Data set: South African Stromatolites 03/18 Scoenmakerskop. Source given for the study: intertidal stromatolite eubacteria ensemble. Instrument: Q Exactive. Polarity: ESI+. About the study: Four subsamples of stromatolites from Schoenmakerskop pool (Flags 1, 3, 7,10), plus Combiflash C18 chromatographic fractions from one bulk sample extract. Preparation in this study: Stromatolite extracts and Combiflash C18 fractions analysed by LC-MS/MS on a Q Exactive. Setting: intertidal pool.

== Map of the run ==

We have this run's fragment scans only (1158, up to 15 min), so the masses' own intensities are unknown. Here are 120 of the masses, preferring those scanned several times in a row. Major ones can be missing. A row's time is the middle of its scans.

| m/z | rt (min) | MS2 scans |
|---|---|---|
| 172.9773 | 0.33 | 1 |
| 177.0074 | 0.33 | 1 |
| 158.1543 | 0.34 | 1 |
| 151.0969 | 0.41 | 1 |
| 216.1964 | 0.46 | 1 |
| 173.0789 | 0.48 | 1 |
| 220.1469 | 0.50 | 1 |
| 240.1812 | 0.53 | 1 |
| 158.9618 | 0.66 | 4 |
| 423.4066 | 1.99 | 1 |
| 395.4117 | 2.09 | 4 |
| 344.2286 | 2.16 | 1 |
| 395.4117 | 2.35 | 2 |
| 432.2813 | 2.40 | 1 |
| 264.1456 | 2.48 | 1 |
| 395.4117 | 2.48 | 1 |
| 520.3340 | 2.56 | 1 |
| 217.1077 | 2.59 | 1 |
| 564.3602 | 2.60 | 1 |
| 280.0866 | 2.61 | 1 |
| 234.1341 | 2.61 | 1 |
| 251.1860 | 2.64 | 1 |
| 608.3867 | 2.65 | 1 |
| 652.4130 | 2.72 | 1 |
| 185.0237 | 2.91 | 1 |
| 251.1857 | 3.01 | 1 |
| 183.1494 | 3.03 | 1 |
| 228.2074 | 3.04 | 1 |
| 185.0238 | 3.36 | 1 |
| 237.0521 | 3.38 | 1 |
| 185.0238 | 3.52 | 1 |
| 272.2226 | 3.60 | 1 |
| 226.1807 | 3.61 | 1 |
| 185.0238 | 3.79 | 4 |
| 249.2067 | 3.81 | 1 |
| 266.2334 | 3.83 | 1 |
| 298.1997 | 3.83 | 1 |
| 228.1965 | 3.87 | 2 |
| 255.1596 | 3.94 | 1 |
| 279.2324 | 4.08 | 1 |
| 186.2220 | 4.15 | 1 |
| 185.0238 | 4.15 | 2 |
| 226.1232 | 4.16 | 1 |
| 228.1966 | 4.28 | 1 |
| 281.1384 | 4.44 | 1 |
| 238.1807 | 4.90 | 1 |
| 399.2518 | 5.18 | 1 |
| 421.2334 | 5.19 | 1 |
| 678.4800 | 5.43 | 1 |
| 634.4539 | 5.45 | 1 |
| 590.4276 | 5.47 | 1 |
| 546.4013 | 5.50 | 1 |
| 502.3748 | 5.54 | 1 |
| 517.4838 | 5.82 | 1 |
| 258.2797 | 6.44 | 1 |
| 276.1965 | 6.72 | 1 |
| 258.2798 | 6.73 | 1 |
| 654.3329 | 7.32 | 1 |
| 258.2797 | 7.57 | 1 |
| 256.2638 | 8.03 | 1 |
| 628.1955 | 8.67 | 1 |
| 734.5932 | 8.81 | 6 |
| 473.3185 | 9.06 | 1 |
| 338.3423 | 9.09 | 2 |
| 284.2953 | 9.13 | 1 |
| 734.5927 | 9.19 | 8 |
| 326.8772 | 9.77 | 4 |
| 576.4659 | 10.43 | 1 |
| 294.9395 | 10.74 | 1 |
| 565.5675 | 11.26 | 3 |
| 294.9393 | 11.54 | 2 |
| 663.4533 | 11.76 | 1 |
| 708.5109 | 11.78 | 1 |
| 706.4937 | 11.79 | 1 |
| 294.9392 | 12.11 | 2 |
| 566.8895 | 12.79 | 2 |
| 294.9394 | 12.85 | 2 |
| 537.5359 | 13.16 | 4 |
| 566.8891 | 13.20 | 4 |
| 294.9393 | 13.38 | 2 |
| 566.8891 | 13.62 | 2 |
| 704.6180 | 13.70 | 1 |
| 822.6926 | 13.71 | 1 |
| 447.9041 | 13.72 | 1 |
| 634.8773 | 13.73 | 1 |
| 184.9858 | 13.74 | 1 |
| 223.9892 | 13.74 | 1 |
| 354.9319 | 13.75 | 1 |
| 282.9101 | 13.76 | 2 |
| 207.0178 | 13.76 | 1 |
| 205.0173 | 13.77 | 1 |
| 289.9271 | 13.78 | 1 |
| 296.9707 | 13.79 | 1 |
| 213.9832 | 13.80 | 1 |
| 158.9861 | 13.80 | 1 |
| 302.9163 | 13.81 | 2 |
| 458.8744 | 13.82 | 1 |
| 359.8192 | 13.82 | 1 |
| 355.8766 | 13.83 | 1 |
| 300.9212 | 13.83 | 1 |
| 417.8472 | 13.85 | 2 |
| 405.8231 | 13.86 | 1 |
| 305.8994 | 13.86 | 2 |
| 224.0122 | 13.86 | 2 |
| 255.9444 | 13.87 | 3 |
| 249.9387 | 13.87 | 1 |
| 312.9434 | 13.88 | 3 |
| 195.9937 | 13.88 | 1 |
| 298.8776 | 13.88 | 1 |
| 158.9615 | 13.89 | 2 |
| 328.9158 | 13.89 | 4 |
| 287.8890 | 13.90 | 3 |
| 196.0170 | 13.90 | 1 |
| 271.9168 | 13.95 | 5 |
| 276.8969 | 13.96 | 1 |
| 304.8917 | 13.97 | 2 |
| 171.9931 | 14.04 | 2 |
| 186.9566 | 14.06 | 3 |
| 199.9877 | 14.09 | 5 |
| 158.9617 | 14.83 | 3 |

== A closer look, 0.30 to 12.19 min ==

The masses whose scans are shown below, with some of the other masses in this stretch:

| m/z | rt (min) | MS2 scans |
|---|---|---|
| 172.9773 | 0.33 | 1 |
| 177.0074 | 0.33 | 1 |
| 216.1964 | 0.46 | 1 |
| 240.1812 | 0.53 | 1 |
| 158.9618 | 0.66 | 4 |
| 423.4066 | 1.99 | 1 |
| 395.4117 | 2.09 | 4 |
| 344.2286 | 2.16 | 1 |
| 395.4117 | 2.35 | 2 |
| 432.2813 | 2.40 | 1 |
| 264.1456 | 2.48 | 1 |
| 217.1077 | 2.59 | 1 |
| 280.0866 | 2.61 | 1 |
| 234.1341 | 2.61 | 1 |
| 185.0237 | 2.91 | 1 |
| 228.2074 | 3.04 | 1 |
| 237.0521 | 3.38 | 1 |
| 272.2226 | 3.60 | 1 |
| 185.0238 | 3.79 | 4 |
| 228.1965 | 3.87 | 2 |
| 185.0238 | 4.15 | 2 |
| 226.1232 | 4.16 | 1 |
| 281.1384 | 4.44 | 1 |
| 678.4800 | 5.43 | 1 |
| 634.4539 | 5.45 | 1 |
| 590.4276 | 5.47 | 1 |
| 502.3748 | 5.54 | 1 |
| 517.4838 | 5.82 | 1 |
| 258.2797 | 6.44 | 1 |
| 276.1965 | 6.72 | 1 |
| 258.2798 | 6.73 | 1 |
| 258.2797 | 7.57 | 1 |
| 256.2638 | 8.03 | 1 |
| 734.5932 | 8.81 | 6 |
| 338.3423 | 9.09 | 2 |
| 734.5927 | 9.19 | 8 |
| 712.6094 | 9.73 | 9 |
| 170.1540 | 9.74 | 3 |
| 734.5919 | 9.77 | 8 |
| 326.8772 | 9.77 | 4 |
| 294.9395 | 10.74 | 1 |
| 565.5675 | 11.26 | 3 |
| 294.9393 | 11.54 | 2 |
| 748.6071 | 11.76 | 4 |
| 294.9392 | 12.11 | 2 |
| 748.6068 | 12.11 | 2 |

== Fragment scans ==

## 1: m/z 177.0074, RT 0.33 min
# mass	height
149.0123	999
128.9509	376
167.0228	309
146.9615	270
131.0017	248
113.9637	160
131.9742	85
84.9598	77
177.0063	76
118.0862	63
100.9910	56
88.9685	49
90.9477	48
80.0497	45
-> Reads as inorganic or metal-containing ion.

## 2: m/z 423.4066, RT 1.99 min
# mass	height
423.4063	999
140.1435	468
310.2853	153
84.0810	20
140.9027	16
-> Likely formula C25H50N4O ([M+H]+, ion C25H51N4O+).
Peaks: 423.4063 = precursor; 310.2853 = C18H36N3O+; 140.1435 = C9H18N+; 84.0810 = C5H10N+
Chance of each structure for C25H50N4O [M+H]+: CC1(C)CC(NCCCCCCN(C=O)C2CC(C)(C)NC(C)(C)C2)CC(C)(C)N1: 0.06; 2,7-bis[(2,2,6,6-tetramethylpiperidin-4-yl)amino]heptanal, CC1(C)CC(NCCCCCC(C=O)NC2CC(C)(C)NC(C)(C)C2)CC(C)(C)N1: 0.05; none of these: 0.89

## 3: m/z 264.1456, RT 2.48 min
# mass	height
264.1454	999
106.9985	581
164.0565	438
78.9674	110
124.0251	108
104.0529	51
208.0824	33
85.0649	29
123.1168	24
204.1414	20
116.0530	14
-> Candidate ion formulas, none certain: C12H26NOS2+, score 0.42.

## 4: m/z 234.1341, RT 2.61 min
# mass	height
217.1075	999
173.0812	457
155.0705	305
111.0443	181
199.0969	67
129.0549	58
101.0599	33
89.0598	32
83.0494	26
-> Ion formula C10H20NO5+; adduct and structure open.
Peaks: 217.1075 = C10H17O5+ (NH3 lost); 199.0969 = C10H15O4+ (H2O + NH3 lost); 173.0812 = C8H13O4+ (C2H7NO lost); 155.0705 = C8H11O3+; 129.0549 = C6H9O3+; 111.0443 = C6H7O2+

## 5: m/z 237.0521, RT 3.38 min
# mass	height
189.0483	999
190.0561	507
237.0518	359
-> Likely formula C11H12N2S2 ([M+H]+, ion C11H13N2S2+).
Peaks: 237.0518 = precursor; 190.0561 = C10H10N2S+•; 189.0483 = C10H9N2S+ (CH4S lost)

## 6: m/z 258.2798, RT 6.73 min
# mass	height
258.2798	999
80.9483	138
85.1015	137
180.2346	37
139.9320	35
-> Best ion formula, uncertain: C16H36NO+.

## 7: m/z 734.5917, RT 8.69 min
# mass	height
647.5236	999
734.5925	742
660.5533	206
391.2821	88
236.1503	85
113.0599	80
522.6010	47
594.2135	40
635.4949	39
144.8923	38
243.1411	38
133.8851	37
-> Best ion formula, uncertain: C42H81NNaO7+.
Peaks: 734.5925 = precursor; 660.5533 = C39H75NNaO5+ (C3H6O2 lost); 391.2821 = C22H40NaO4+; 236.1503 = C10H22NO5+; 113.0599 = C6H9O2+

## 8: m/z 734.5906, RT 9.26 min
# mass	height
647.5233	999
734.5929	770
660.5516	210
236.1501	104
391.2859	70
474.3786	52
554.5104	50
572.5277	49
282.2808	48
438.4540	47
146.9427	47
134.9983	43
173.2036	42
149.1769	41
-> Best ion formula, uncertain: C42H81NNaO7+.
Peaks: 734.5929 = precursor; 572.5277 = C34H70NO5+; 474.3786 = C26H52NO6+; 391.2859 = C24H39O4+; 236.1501 = C10H22NO5+

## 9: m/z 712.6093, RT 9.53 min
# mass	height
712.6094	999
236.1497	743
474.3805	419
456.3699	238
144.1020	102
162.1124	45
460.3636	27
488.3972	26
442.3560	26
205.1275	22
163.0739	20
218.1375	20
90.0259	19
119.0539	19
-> DGTS 32:0, C42H81NO7, [M+H]+; DGTS or DGTA betaine lipid by its class-specific fragments.
Peaks: 712.6094 = precursor; 474.3805 = C26H52NO6+; 456.3699 = C26H50NO5+; 236.1497 = C10H22NO5+; 162.1124 = C7H16NO3+; 144.1020 = C7H14NO2+

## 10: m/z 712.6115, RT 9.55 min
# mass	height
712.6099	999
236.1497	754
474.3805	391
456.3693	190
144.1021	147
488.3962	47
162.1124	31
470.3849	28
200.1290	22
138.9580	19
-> [M+H]+ of DGTS 32:0, C42H81NO7 (rule-based lipid annotation).
Peaks: 712.6099 = precursor; 488.3962 = C27H54NO6+; 474.3805 = C26H52NO6+; 456.3693 = C26H50NO5+; 236.1497 = C10H22NO5+; 162.1124 = C7H16NO3+; 144.1021 = C7H14NO2+

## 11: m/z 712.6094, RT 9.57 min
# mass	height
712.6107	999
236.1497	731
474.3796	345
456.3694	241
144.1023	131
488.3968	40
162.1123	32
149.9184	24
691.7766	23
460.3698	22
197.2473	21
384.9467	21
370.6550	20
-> DGTS 32:0, C42H81NO7, [M+H]+; DGTS or DGTA betaine lipid by its class-specific fragments.
Peaks: 712.6107 = precursor; 488.3968 = C27H54NO6+; 474.3796 = C26H52NO6+; 456.3694 = C26H50NO5+; 236.1497 = C10H22NO5+; 162.1123 = C7H16NO3+; 144.1023 = C7H14NO2+

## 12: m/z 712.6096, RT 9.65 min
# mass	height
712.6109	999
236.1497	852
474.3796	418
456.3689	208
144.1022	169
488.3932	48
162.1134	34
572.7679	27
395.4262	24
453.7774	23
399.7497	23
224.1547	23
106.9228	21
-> [M+H]+ of DGTS 32:0, C42H81NO7 (rule-based lipid annotation).
Peaks: 712.6109 = precursor; 474.3796 = C26H52NO6+; 456.3689 = C26H50NO5+; 236.1497 = C10H22NO5+; 144.1022 = C7H14NO2+

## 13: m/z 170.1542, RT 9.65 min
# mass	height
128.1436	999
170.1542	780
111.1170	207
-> Likely formula C10H19NO ([M+H]+, ion C10H20NO+).
Peaks: 170.1542 = precursor; 128.1436 = C8H18N+ (C2H2O lost); 111.1170 = C8H15+ (C2H5NO lost)
Chance of each structure for C10H19NO [M+H]+: 1-(azonan-1-yl)ethanone, CC(=O)N1CCCCCCCC1: 0.15; none of these: 0.85

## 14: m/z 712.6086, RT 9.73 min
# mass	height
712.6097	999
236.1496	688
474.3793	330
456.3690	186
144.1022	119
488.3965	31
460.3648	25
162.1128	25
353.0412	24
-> Level 3: DGTS 32:0 | C42H81NO7 | [M+H]+.
Peaks: 712.6097 = precursor; 488.3965 = C27H54NO6+; 474.3793 = C26H52NO6+; 456.3690 = C26H50NO5+; 236.1496 = C10H22NO5+; 144.1022 = C7H14NO2+

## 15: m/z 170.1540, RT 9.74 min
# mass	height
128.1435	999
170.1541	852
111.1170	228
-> Likely formula C10H19NO ([M+H]+, ion C10H20NO+).
Peaks: 170.1541 = precursor; 128.1435 = C8H18N+ (C2H2O lost); 111.1170 = C8H15+ (C2H5NO lost)

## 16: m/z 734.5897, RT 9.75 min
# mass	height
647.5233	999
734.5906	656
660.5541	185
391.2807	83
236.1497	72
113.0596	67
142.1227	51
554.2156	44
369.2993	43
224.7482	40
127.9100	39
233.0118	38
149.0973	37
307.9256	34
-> Best ion formula, uncertain: C42H81NNaO7+.
Peaks: 734.5906 = precursor; 660.5541 = C39H75NNaO5+ (C3H6O2 lost); 236.1497 = C10H22NO5+; 142.1227 = C8H16NO+; 113.0596 = C6H9O2+

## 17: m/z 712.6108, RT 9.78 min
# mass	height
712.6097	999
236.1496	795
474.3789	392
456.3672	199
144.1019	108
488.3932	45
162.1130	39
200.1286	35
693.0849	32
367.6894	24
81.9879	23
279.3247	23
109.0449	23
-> DGTS 32:0, C42H81NO7, [M+H]+; DGTS or DGTA betaine lipid by its class-specific fragments.
Peaks: 712.6097 = precursor; 474.3789 = C26H52NO6+; 236.1496 = C10H22NO5+; 200.1286 = C10H18NO3+; 162.1130 = C7H16NO3+; 144.1019 = C7H14NO2+

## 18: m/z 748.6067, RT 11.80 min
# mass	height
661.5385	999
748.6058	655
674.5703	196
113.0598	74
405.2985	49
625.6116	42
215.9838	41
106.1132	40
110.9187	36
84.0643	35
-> Best ion formula, uncertain: C43H83NNaO7+.
Peaks: 748.6058 = precursor; 661.5385 = C39H74NaO6+ (C4H9NO lost); 625.6116 = C40H81O4+; 405.2985 = C23H42NaO4+; 113.0598 = C6H9O2+

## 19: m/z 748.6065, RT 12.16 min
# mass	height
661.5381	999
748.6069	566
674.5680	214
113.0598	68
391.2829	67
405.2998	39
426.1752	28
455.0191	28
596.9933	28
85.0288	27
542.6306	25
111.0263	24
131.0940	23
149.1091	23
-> Best ion formula, uncertain: C43H83NNaO7+.
Peaks: 748.6069 = precursor; 674.5680 = C40H77NNaO5+ (C3H6O2 lost); 661.5381 = C39H74NaO6+ (C4H9NO lost); 391.2829 = C22H40NaO4+; 113.0598 = C6H9O2+

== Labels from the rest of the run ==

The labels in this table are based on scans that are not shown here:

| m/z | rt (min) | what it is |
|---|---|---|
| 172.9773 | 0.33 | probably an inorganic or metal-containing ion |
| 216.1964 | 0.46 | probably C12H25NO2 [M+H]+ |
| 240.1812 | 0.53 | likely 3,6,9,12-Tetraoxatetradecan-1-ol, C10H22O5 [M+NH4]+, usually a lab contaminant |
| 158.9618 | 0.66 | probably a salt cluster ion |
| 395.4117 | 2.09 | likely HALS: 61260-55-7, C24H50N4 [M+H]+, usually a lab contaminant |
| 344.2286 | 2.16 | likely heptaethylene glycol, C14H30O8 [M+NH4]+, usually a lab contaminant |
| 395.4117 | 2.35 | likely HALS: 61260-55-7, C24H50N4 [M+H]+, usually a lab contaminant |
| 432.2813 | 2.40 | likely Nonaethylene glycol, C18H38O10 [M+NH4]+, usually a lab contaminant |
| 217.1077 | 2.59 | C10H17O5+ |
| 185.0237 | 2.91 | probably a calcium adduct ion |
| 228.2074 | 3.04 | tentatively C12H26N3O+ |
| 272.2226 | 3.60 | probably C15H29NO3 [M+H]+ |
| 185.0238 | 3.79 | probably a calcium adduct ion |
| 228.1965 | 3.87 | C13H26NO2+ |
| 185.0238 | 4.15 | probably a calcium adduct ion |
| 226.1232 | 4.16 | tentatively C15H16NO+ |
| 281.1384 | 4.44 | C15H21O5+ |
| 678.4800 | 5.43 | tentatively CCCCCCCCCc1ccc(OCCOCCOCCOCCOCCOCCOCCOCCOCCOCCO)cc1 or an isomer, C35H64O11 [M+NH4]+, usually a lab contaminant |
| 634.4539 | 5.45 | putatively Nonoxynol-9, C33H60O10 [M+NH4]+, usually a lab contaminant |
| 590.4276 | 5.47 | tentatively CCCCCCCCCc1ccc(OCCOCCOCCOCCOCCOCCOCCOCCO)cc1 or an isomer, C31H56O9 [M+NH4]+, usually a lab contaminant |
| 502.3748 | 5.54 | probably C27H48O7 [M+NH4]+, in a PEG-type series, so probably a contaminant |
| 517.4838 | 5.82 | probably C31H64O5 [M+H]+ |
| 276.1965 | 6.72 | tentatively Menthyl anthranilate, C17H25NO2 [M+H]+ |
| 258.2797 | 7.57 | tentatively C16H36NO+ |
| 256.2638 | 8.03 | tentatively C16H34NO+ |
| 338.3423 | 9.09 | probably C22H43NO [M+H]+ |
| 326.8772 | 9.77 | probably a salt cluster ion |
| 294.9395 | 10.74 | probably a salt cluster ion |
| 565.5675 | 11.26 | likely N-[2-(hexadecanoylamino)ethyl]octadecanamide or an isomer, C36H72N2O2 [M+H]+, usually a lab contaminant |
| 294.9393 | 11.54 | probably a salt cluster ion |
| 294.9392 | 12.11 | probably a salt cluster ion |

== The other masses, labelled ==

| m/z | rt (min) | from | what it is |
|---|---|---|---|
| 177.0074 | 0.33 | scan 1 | probably an inorganic or metal-containing ion |
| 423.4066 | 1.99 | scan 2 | probably C25H50N4O [M+H]+ |
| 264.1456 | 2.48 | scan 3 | unknown |
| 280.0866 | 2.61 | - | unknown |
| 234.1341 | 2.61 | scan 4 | C10H20NO5+ |
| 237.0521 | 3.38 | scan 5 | probably C11H12N2S2 [M+H]+ |
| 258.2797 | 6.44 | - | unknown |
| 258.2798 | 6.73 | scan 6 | tentatively C16H36NO+ |
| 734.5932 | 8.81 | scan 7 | tentatively C42H81NNaO7+ |
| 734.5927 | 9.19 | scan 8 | tentatively C42H81NNaO7+ |
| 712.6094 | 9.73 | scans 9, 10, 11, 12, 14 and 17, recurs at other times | DGTS 32:0, C42H81NO7 [M+H]+ (perhaps background, or a peak's tail) |
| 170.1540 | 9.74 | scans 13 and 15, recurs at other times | probably C10H19NO [M+H]+ (perhaps background, or a peak's tail) |
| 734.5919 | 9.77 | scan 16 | tentatively C42H81NNaO7+ |
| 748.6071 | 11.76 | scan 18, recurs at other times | tentatively C43H83NNaO7+ (perhaps background, or a peak's tail) |
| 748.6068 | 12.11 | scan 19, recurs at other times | tentatively C43H83NNaO7+ (perhaps background, or a peak's tail) |